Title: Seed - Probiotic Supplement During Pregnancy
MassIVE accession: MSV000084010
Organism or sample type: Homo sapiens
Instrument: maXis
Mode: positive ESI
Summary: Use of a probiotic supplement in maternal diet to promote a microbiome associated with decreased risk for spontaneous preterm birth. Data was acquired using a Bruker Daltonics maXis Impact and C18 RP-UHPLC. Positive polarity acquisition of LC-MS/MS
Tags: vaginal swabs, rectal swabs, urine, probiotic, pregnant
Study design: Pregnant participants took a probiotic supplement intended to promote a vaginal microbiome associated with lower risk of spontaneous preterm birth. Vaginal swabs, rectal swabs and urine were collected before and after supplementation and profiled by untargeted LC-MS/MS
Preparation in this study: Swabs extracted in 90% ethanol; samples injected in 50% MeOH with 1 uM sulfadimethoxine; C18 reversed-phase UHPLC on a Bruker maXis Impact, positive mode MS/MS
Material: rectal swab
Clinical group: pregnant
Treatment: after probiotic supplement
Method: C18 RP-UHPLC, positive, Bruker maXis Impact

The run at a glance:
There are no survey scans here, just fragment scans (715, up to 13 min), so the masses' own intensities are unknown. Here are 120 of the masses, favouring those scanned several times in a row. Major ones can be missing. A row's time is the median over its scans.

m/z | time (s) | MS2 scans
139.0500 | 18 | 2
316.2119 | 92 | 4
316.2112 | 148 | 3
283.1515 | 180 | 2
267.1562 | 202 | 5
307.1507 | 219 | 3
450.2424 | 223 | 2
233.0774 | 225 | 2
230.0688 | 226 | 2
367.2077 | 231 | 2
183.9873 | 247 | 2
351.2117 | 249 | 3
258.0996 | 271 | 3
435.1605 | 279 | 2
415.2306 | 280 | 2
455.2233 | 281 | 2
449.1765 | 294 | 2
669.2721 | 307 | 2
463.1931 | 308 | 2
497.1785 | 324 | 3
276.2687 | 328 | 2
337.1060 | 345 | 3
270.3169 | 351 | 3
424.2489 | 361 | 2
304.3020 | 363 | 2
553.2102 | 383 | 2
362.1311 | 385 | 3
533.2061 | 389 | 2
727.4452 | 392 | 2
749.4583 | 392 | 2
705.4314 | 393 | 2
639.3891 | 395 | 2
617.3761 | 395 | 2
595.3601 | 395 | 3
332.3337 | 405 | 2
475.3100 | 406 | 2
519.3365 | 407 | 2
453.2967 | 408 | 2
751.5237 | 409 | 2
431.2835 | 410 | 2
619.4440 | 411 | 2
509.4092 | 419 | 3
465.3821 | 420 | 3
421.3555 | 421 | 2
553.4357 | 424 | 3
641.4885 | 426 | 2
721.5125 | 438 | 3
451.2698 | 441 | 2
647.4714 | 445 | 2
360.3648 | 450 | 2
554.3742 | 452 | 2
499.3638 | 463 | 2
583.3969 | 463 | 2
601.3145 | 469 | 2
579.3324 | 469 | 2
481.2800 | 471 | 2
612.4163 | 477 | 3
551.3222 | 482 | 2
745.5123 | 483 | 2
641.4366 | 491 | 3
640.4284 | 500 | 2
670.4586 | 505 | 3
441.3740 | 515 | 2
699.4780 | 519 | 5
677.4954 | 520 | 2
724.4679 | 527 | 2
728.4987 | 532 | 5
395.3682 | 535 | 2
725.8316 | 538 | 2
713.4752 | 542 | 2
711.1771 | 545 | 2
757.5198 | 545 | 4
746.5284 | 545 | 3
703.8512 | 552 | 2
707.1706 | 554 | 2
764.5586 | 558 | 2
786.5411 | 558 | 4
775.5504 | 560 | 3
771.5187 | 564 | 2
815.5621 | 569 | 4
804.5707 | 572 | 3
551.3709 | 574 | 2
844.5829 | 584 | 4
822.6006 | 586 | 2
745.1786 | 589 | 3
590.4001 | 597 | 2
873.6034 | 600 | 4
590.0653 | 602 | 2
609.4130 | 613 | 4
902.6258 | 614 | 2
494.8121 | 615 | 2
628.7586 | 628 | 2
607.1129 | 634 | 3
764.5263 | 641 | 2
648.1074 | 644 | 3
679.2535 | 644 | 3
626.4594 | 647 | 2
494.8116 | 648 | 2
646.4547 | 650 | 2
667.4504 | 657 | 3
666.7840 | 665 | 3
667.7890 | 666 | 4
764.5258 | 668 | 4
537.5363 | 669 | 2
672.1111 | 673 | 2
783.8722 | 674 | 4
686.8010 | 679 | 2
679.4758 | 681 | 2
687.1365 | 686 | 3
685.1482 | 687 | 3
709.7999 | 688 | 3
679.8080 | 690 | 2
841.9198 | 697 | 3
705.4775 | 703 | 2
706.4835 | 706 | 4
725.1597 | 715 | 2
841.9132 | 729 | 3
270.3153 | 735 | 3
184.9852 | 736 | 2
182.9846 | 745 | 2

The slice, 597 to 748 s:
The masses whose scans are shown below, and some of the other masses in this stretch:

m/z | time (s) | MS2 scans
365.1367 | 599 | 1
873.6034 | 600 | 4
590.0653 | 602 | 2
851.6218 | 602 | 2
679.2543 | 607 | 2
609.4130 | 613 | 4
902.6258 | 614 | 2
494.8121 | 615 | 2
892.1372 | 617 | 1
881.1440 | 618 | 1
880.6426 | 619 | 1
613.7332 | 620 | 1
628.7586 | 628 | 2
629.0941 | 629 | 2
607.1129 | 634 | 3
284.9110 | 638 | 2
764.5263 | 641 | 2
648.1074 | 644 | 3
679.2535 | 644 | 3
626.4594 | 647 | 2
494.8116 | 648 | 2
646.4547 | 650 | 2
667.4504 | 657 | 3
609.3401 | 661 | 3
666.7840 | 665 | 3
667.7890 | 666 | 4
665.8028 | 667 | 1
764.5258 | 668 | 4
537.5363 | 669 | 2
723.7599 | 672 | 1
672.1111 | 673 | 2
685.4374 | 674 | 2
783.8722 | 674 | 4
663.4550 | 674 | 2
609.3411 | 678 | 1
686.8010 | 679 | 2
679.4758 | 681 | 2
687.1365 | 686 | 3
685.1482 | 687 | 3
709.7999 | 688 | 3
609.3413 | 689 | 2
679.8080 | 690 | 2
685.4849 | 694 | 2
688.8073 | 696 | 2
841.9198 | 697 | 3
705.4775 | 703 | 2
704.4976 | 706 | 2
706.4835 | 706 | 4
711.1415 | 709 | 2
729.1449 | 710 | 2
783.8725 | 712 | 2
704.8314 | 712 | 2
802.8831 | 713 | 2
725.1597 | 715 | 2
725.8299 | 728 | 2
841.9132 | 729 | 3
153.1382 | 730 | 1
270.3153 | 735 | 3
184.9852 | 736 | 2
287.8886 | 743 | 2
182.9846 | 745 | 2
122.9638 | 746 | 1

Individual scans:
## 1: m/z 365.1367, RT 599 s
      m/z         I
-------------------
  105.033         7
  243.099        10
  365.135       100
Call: Best ion formula, uncertain: C20H22NaO5+.
Possible structures for C20H22O5 [M+Na]+ (probability):
Di(propylene glycol) dibenzoate, CC(COCC(C)OC(=O)c1ccccc1)OC(=O)c1ccccc1: 14%
2-(2-benzoyloxypropoxy)propyl benzoate, CC(COC(=O)c1ccccc1)OCC(C)OC(=O)c1ccccc1: 9%
3-(3-benzoyloxypropoxy)propyl benzoate, O=C(OCCCOCCCOC(=O)c1ccccc1)c1ccccc1: 6%
[2-(benzoyloxymethyl)-2-(hydroxymethyl)butyl] benzoate, CCC(CO)(COC(=O)c1ccccc1)COC(=O)c1ccccc1: 5%
none of these: 66%
Peak formulas, by exact mass:
365.135 C20H22NaO5+ precursor
243.099 C13H16NaO3+

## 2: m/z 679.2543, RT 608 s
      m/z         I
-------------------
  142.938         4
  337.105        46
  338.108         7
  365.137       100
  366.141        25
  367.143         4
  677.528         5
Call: Candidate ion formulas, none certain: C40H39O10+ 0.30.

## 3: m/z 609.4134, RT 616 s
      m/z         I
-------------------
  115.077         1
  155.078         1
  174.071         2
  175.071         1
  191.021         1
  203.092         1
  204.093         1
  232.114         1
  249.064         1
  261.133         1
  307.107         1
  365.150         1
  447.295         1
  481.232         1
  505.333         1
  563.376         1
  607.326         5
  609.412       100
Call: Neutral losses: C2H6O to 563.376. Low-mass fragments fit 115.077 C6H11O2+.

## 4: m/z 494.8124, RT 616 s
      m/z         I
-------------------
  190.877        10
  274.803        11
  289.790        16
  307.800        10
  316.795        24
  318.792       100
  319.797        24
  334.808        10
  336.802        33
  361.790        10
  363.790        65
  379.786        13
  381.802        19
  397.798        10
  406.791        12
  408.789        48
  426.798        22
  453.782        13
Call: Reads as inorganic or metal-containing ion.

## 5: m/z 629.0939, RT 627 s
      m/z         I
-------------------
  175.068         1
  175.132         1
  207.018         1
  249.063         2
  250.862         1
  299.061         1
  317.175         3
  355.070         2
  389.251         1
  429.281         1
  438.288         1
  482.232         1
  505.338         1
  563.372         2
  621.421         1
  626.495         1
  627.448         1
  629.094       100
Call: Reads as siloxane background ion. This scan alone may not settle the call.

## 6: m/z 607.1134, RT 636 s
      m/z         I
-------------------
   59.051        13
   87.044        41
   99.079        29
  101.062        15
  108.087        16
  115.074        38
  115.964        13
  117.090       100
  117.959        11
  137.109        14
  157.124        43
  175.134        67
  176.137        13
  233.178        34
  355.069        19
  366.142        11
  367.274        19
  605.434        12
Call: Low-mass fragments fit 137.109 C8H13N2+, 87.044 C4H7O2+.

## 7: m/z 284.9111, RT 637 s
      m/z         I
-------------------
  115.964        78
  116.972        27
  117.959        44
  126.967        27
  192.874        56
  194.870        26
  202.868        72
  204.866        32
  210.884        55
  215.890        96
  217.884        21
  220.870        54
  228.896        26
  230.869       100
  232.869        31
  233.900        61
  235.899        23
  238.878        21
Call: Reads as inorganic or metal-containing ion.

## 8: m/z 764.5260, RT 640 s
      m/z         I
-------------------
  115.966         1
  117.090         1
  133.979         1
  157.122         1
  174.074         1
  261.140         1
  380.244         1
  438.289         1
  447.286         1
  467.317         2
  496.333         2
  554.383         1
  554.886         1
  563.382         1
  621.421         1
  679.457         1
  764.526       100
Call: Best ion formula, uncertain: C43H75NO8P+. This scan alone may not settle the call.
Peak formulas, by exact mass:
764.526 C43H75NO8P+ precursor
447.286 C23H44O6P+
380.244 C21H34NO5+
174.074 C7H12NO4+
157.122 C9H17O2+
117.090 C6H13O2+

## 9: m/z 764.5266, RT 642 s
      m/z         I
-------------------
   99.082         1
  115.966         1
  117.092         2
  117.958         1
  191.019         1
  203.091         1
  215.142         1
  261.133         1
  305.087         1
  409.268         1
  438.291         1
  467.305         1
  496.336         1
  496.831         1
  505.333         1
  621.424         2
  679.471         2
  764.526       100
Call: Best ion formula, uncertain: C43H75NO8P+. This scan alone may not settle the call.
Peak formulas, by exact mass:
764.526 C43H75NO8P+ precursor
679.471 C39H68O7P+ (C4H7NO lost)
505.333 C26H50O7P+
496.336 C24H51NO7P+
215.142 C15H19O+
203.091 C9H15O5+
117.092 C6H13O2+
99.082 C6H11O+

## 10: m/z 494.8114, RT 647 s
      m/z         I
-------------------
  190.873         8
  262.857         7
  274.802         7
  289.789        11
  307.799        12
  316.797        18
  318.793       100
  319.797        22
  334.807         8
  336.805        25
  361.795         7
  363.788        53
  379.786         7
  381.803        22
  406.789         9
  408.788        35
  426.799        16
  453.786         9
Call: Reads as inorganic or metal-containing ion.

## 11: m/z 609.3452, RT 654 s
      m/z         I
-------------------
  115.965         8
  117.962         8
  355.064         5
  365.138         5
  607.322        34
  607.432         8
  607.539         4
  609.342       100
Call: Reads as siloxane background ion. This scan alone may not settle the call.

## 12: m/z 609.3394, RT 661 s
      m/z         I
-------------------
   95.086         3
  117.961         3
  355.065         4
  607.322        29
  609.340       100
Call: Best ion formula, uncertain: C34H50NaO8+. This scan alone may not settle the call.

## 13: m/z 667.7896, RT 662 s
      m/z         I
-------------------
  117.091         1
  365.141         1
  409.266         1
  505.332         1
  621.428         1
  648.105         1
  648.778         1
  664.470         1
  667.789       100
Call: Reads as inorganic or metal-containing ion. This scan alone may not settle the call.

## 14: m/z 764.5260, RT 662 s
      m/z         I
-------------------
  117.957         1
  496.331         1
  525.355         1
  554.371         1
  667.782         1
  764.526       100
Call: Best ion formula, uncertain: C43H75NO8P+. This scan alone may not settle the call.

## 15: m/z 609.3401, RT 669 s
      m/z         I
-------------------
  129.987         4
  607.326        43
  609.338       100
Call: Best ion formula, uncertain: C34H50NaO8+. This scan alone may not settle the call.

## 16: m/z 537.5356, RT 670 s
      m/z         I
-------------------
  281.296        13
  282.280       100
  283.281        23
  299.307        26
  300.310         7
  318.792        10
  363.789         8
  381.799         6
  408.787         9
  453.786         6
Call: Tentatively N-[2-(hexadecanoylamino)ethyl]hexadecanamide, CCCCCCCCCCCCCCCC(=O)NCCNC(=O)CCCCCCCCCCCCCCC or a related isomer (C34H68N2O2, [M+H]+). This scan alone may not settle the call.
Peak formulas, by exact mass:
299.307 C18H39N2O+
282.280 C18H36NO+
281.296 C18H37N2+

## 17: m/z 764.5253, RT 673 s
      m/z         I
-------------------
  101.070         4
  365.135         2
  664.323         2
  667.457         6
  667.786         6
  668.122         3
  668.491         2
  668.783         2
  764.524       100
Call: Best ion formula, uncertain: C43H75NO8P+. This scan alone may not settle the call.

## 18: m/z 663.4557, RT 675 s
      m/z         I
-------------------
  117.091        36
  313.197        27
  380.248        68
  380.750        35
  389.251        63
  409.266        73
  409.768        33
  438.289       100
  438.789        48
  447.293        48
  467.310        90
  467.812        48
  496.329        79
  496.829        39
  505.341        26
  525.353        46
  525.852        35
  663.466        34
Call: The ion is C42H64O4P+. This scan alone may not settle the call.

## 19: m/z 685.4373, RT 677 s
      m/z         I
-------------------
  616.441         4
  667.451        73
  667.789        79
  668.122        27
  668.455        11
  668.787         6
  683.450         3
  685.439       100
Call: The ion is C42H63NaO4P+. Another ion of the same compound would help confirm this. Much of the strong signal is not assigned to this ion.

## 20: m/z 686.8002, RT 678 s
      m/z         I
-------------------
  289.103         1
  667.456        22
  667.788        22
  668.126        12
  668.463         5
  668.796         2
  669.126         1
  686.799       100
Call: Reads as inorganic or metal-containing ion. This scan alone may not settle the call.

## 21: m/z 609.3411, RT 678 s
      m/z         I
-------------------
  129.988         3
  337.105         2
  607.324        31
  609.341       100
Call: Best ion formula, uncertain: C34H50NaO8+.

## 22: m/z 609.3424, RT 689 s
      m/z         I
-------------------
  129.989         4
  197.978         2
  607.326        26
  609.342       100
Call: Best ion formula, uncertain: C34H50NaO8+. This scan alone may not settle the call.

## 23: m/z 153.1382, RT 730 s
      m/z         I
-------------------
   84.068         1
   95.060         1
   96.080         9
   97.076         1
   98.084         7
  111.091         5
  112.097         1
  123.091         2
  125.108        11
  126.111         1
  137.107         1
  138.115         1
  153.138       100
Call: The ion is C9H17N2+. Likely class: Azepanes.
Peak formulas, by exact mass:
153.138 C9H17N2+ precursor
137.107 C8H13N2+ (CH4 lost)
125.108 C7H13N2+ (C2H4 lost)
123.091 C7H11N2+ (C2H6 lost)
111.091 C6H11N2+ (C3H6 lost)
97.076 C5H9N2+ (C4H8 lost)
96.080 C6H10N+ (C3H7N lost)
95.060 C5H7N2+ (C4H10 lost)

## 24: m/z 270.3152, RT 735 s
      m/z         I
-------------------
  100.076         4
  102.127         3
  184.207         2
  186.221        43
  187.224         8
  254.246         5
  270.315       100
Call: The ion is C18H40N+. Likely class: Organonitrogen compounds. This scan alone may not settle the call.
Peak formulas, by exact mass:
270.315 C18H40N+ precursor
186.221 C12H28N+ (C6H12 lost)
184.207 C12H26N+ (C6H14 lost)
102.127 C6H16N+

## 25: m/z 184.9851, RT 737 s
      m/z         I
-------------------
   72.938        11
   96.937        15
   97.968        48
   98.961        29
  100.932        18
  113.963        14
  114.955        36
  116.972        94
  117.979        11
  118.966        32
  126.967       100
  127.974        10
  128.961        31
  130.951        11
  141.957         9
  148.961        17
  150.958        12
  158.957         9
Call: Reads as inorganic or metal-containing ion.

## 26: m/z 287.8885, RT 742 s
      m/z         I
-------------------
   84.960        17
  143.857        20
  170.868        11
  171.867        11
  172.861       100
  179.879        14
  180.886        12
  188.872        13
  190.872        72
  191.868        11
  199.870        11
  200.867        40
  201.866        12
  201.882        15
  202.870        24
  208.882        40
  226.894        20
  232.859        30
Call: Reads as inorganic or metal-containing ion.

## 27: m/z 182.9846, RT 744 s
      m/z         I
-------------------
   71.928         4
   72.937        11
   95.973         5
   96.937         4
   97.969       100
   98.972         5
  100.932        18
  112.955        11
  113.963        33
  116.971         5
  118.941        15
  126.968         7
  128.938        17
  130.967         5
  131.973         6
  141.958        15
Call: Reads as inorganic or metal-containing ion.

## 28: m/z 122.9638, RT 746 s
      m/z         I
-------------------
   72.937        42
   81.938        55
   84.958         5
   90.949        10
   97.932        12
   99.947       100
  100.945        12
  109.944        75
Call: Reads as inorganic or metal-containing ion.

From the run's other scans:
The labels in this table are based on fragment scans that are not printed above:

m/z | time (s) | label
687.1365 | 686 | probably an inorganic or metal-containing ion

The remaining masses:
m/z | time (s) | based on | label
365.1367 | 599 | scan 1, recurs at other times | tentatively C20H22NaO5+ (perhaps background, or a peak's tail)
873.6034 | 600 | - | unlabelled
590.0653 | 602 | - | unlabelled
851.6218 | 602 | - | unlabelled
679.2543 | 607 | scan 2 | unlabelled
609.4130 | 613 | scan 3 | unlabelled
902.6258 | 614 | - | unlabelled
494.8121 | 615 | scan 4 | probably an inorganic or metal-containing ion
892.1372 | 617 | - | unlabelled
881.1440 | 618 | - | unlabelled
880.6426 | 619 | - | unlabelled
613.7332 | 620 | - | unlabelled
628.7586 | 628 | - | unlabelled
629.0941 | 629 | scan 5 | probably a siloxane background ion
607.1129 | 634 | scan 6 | unlabelled
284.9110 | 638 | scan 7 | probably an inorganic or metal-containing ion
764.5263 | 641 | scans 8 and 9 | tentatively C43H75NO8P+
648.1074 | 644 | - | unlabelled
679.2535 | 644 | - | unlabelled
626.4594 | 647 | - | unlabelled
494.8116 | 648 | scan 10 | probably an inorganic or metal-containing ion
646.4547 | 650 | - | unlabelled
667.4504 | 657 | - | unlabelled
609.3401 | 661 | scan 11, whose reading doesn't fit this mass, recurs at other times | unlabelled (perhaps background, or a peak's tail)
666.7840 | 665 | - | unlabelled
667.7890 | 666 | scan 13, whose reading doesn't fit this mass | unlabelled
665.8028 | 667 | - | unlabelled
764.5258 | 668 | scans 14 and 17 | tentatively C43H75NO8P+
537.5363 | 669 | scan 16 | tentatively N-[2-(hexadecanoylamino)ethyl]hexadecanamide or an isomer, C34H68N2O2 [M+H]+, usually a lab contaminant
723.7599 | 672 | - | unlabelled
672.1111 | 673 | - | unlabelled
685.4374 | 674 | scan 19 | probably C42H63NaO4P+ (the spectrum may be mixed)
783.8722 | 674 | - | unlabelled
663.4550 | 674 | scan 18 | probably C42H64O4P+
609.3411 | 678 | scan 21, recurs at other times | tentatively C34H50NaO8+ (perhaps background, or a peak's tail)
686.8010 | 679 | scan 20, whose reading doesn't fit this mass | unlabelled
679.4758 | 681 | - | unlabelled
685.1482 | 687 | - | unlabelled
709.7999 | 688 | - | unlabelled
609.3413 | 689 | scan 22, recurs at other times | tentatively C34H50NaO8+ (perhaps background, or a peak's tail)
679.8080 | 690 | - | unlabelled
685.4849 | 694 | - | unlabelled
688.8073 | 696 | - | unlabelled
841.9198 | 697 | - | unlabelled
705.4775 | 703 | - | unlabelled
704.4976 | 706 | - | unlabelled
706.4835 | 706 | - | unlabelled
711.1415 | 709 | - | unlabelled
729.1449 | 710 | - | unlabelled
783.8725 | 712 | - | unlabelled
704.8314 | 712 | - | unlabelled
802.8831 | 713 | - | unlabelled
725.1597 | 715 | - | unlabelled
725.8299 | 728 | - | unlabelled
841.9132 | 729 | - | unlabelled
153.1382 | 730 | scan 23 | C9H17N2+
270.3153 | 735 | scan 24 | probably C18H40N+
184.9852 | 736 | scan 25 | probably an inorganic or metal-containing ion
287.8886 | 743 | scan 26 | probably an inorganic or metal-containing ion
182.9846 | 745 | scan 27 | probably an inorganic or metal-containing ion
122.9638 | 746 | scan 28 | probably an inorganic or metal-containing ion